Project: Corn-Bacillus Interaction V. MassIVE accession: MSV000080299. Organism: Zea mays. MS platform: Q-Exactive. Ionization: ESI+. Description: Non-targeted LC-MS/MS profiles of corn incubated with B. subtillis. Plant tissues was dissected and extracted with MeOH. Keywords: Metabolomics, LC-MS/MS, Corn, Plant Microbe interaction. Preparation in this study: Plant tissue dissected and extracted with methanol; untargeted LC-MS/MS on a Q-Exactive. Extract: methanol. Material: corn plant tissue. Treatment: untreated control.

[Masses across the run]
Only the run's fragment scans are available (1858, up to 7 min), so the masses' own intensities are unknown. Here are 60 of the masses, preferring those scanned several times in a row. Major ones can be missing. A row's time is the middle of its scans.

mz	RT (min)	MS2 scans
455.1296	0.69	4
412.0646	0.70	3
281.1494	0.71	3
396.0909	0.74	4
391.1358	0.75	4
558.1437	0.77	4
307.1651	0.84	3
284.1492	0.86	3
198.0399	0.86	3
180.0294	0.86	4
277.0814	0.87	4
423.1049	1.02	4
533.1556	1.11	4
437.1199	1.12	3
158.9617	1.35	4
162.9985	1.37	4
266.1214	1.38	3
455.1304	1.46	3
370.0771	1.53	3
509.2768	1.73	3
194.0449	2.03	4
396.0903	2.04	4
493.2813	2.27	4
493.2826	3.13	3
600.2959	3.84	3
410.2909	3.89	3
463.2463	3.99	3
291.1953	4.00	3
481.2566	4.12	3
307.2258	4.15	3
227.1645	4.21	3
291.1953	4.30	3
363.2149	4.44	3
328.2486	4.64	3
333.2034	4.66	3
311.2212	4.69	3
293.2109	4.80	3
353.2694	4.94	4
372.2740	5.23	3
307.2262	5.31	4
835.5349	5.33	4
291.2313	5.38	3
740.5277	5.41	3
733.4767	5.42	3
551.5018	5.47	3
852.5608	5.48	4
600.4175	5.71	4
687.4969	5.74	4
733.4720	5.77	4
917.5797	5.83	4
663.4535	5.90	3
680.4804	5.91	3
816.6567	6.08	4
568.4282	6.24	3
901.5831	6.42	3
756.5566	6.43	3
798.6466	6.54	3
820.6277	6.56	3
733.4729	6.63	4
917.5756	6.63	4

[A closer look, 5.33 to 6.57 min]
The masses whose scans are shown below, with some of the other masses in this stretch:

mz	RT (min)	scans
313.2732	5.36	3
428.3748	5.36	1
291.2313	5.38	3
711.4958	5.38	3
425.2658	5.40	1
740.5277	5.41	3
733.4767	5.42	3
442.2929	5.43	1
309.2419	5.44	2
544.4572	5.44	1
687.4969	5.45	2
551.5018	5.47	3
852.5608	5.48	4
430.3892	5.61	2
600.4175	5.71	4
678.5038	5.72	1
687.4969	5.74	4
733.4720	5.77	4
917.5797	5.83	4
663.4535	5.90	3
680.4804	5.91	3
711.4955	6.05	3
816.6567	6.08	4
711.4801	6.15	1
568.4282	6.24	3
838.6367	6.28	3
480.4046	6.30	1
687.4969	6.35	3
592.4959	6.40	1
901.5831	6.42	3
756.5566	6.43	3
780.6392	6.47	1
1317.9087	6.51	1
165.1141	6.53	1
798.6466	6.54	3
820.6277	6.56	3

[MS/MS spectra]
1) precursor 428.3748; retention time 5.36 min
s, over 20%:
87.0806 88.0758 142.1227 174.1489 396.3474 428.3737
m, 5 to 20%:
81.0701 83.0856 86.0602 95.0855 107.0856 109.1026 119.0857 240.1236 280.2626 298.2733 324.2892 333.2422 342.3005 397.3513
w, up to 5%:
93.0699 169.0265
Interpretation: The ion is C25H50NO4+. Confidence 0.98.
Peak assignments: 428.3737 precursor | 396.3474 C24H46NO3+ loss of CH4O | 342.3005 C20H40NO3+ loss of C5H10O | 324.2892 C20H38NO2+ loss of C5H12O2 | 298.2733 C18H36NO2+ loss of C7H14O2 | 280.2626 C18H34NO+ loss of C7H16O3 | 174.1489 C9H20NO2+ | 142.1227 C8H16NO+ | 119.0857 C9H11+ | 107.0856 C8H11+ | 95.0855 C7H11+ | 93.0699 C7H9+ | 88.0758 C4H10NO+ | 87.0806 C5H11O+ | 86.0602 C4H8NO+ | 83.0856 C6H11+ | 81.0701 C6H9+

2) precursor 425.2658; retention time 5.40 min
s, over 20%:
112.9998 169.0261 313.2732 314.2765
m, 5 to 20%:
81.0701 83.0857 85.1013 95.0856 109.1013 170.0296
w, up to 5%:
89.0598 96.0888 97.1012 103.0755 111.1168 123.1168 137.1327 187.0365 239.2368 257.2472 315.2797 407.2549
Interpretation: [M+H]+ of C20H41O7P; a weak lead is CCCCCCCCCCCCCCCC(=O)OCC(O)COP(=O)(O)OC or something close to it. Confidence 0.62.
Peak assignments: 313.2732 C19H37O3+ loss of CH5O4P | 169.0261 C4H10O5P+ | 123.1168 C9H15+ | 112.9998 CH6O4P+ | 109.1013 C8H13+ | 97.1012 C7H13+ | 95.0856 C7H11+ | 85.1013 C6H13+ | 83.0857 C6H11+ | 81.0701 C6H9+

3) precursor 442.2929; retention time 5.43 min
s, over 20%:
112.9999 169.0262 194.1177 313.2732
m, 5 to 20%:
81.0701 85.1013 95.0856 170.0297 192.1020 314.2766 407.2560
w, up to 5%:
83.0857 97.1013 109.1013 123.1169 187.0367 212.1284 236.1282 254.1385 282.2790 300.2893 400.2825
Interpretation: Comes out with scan 2, and the two masses fit one molecule, C20H41O7P, as [M+H]+ there and [M+NH4]+ here. That would make the ion C20H45NO7P+.
Peak assignments: 407.2560 C20H40O6P+ loss of H2O + NH3 | 313.2732 C19H37O3+ | 194.1177 C11H16NO2+ | 192.1020 C11H14NO2+ | 169.0262 C4H10O5P+ | 112.9999 CH6O4P+ | 109.1013 C8H13+ | 95.0856 C7H11+ | 85.1013 C6H13+ | 83.0857 C6H11+ | 81.0701 C6H9+

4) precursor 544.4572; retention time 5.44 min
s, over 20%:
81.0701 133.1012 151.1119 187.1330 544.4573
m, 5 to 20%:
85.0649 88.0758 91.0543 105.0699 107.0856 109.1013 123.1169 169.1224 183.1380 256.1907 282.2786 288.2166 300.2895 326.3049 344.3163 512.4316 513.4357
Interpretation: Best ion formula, uncertain: C31H62NO6+. Confidence 0.88.
Peak assignments: 544.4573 precursor | 512.4316 C30H58NO5+ loss of CH4O | 344.3163 C20H42NO3+ | 326.3049 C20H40NO2+ | 300.2895 C18H38NO2+ | 288.2166 C15H30NO4+ | 282.2786 C18H36NO+ | 256.1907 C14H26NO3+ | 187.1330 C10H19O3+ | 183.1380 C11H19O2+ | 169.1224 C10H17O2+ | 151.1119 C10H15O+ | 133.1012 C10H13+ | 123.1169 C9H15+ | 109.1013 C8H13+ | 107.0856 C8H11+ | 105.0699 C8H9+ | 91.0543 C7H7+ | 88.0758 C4H10NO+ | 85.0649 C5H9O+ | 81.0701 C6H9+

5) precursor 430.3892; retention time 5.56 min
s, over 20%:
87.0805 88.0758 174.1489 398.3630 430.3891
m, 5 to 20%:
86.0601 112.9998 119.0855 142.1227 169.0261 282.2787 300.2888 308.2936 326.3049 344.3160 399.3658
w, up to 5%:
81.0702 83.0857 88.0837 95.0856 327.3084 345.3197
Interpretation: Best ion formula, uncertain: C25H52NO4+. Confidence 0.59.
Peak assignments: 430.3891 precursor | 398.3630 C24H48NO3+ loss of CH4O | 344.3160 C20H42NO3+ loss of C5H10O | 326.3049 C20H40NO2+ loss of C5H12O2 | 300.2888 C18H38NO2+ loss of C7H14O2 | 282.2787 C18H36NO+ loss of C7H16O3 | 174.1489 C9H20NO2+ | 142.1227 C8H16NO+ | 119.0855 C9H11+ | 95.0856 C7H11+ | 88.0758 C4H10NO+ | 87.0805 C5H11O+ | 86.0601 C4H8NO+ | 83.0857 C6H11+ | 81.0702 C6H9+

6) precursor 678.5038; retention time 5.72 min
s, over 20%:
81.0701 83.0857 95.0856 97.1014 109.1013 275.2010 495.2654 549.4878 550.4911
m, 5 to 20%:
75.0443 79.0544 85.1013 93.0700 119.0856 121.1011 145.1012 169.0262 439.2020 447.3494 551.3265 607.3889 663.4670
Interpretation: Small ions: 145.1012 C11H13+, 121.1011 C9H13+, 119.0856 C9H11+, 109.1013 C8H13+, 97.1014 C7H13+, 95.0856 C7H11+, 93.0700 C7H9+, 85.1013 C6H13+, 83.0857 C6H11+, 81.0701 C6H9+, 79.0544 C6H7+, 75.0443 C3H7O2+.

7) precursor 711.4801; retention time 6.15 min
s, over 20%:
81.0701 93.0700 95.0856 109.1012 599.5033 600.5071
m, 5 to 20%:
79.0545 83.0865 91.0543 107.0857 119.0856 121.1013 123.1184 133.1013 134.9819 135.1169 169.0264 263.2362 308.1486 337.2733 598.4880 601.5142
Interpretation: Small ions: 135.1169 C10H15+, 133.1013 C10H13+, 121.1013 C9H13+, 119.0856 C9H11+, 109.1012 C8H13+, 107.0857 C8H11+, 95.0856 C7H11+, 93.0700 C7H9+, 91.0543 C7H7+, 83.0865 C6H11+, 81.0701 C6H9+, 79.0545 C6H7+.

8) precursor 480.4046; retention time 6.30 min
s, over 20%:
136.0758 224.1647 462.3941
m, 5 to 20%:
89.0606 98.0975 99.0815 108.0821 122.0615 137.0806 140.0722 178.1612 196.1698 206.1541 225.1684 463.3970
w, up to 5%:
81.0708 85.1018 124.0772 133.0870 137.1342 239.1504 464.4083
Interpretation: The ion is C29H54NO4+. Confidence 0.96.
Peak assignments: 462.3941 C29H52NO3+ loss of H2O | 224.1647 C13H22NO2+ | 206.1541 C13H20NO+ | 196.1698 C12H22NO+ | 136.0758 C8H10NO+ | 99.0815 C6H11O+

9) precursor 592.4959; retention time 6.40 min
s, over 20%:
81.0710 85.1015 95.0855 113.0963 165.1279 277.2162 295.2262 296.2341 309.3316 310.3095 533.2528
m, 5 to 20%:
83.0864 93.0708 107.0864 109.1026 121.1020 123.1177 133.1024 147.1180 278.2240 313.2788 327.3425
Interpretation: The ion is C36H66NO5+. Confidence 0.94.
Peak assignments: 310.3095 C20H40NO+ | 295.2262 C18H31O3+ | 278.2240 C18H30O2+• | 277.2162 C18H29O2+ | 165.1279 C11H17O+ | 123.1177 C9H15+ | 121.1020 C9H13+ | 113.0963 C7H13O+ | 107.0864 C8H11+ | 95.0855 C7H11+ | 93.0708 C7H9+ | 85.1015 C6H13+ | 83.0864 C6H11+

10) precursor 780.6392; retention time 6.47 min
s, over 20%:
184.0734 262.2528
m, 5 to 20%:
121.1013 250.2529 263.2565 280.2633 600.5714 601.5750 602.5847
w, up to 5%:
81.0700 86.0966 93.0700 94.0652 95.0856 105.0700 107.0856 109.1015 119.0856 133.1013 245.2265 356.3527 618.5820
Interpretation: [M+H]+ of HexCer 18:2;O2/22:1, C46H85NO8; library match, given at the level the spectrum supports.
Peak assignments: 618.5820 C40H76NO3+ loss of C6H10O5 | 602.5847 C40H76NO2+ loss of C6H10O6 | 601.5750 C37H77O5+ loss of C9H9NO3 | 600.5714 C40H74NO2+ loss of C6H12O6 | 356.3527 C22H46NO2+ | 280.2633 C18H34NO+ | 262.2528 C18H32N+ | 250.2529 C17H32N+ | 245.2265 C18H29+ | 133.1013 C10H13+ | 121.1013 C9H13+ | 119.0856 C9H11+ | 109.1015 C8H13+ | 107.0856 C8H11+ | 105.0700 C8H9+ | 95.0856 C7H11+ | 94.0652 C6H8N+ | 93.0700 C7H9+

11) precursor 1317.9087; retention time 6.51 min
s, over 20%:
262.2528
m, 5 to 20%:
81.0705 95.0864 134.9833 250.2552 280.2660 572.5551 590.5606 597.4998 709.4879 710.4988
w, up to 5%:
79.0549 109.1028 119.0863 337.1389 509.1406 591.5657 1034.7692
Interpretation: Small ions: 95.0864 C7H11+, 81.0705 C6H9+.

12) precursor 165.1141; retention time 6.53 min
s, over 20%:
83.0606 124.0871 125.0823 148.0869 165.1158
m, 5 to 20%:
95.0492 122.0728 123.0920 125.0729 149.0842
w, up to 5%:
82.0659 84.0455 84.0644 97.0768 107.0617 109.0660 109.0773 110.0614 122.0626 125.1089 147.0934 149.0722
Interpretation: Tentative formulas, best first: C8H13N4+, score 0.92. Assuming C8H13N4+: fragments: 148.0869 C8H10N3+, 125.0823 C5H9N4+, 124.0871 C6H10N3+, 123.0920 C7H11N2+, 83.0606 C4H7N2+. Mass differences fit NH3 to 148.0869.

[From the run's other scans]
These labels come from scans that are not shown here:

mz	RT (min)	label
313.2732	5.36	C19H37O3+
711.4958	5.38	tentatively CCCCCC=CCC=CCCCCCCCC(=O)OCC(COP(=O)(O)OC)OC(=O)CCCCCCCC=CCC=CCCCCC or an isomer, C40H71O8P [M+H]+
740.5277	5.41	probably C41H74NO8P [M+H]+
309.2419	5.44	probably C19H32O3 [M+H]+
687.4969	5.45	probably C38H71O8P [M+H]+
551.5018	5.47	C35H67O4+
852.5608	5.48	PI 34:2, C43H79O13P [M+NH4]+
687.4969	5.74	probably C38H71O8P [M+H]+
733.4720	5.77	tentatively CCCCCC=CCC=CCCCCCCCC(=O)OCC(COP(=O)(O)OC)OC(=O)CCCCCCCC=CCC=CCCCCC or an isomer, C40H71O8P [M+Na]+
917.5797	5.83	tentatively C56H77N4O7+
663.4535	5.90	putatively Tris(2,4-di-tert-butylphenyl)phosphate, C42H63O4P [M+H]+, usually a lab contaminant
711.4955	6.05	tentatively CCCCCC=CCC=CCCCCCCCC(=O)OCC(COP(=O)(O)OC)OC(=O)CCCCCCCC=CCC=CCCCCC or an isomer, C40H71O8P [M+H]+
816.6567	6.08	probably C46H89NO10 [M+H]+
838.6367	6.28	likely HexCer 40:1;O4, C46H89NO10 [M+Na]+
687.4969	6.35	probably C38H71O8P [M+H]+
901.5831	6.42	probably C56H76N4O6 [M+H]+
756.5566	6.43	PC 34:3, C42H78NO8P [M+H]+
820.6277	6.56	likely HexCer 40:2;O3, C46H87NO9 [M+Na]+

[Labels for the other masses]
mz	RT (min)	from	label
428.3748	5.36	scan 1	C25H50NO4+
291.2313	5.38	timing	probably [M+H-H2O]+ of the molecule that gives 309.2419 (C19H32O3)
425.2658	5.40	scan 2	tentatively CCCCCCCCCCCCCCCC(=O)OCC(O)COP(=O)(O)OC or an isomer, C20H41O7P [M+H]+
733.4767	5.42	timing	probably [M+Na]+ of the molecule that gives 711.4958 (C40H71O8P)
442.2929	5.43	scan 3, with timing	probably [M+NH4]+ of the molecule that gives 425.2658 (tentatively CCCCCCCCCCCCCCCC(=O)OCC(O)COP(=O)(O)OC or an isomer)
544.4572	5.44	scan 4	tentatively C31H62NO6+
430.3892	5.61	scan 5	tentatively C25H52NO4+
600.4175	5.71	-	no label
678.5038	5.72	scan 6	no label
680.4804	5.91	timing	probably [M+NH4]+ of the molecule that gives 663.4535 (putatively Tris(2,4-di-tert-butylphenyl)phosphate), usually a lab contaminant
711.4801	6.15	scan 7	no label
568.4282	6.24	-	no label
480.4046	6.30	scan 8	C29H54NO4+
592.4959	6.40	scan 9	C36H66NO5+
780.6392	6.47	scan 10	putatively HexCer 18:2;O2/22:1, C46H85NO8 [M+H]+
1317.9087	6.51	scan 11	no label
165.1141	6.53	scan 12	no label
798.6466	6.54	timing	probably [M+H]+ of the molecule that gives 820.6277 (likely HexCer 40:2;O3)

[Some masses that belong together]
- At 5.38 min, 2 masses probably come from one molecule, tentatively CCCCCC=CCC=CCCCCCCCC(=O)OCC(COP(=O)(O)OC)OC(=O)CCCCCCCC=CCC=CCCCCC or an isomer (C40H71O8P): 711.4958 [M+H]+ and 733.4767 [M+Na]+.
- At 5.40 min, 2 masses probably come from one molecule, tentatively CCCCCCCCCCCCCCCC(=O)OCC(O)COP(=O)(O)OC or an isomer (C20H41O7P): 425.2658 [M+H]+ and 442.2929 [M+NH4]+.
- At 5.44 min, 2 masses probably come from one molecule, C19H32O3: 309.2419 [M+H]+ and 291.2313 [M+H-H2O]+.
- At 5.90 min, 2 masses probably come from one molecule, putatively Tris(2,4-di-tert-butylphenyl)phosphate (C42H63O4P), usually a lab contaminant: 663.4535 [M+H]+ and 680.4804 [M+NH4]+.
- At 6.56 min, 2 masses probably come from one molecule, likely HexCer 40:2;O3 (C46H87NO9): 820.6277 [M+Na]+ and 798.6466 [M+H]+.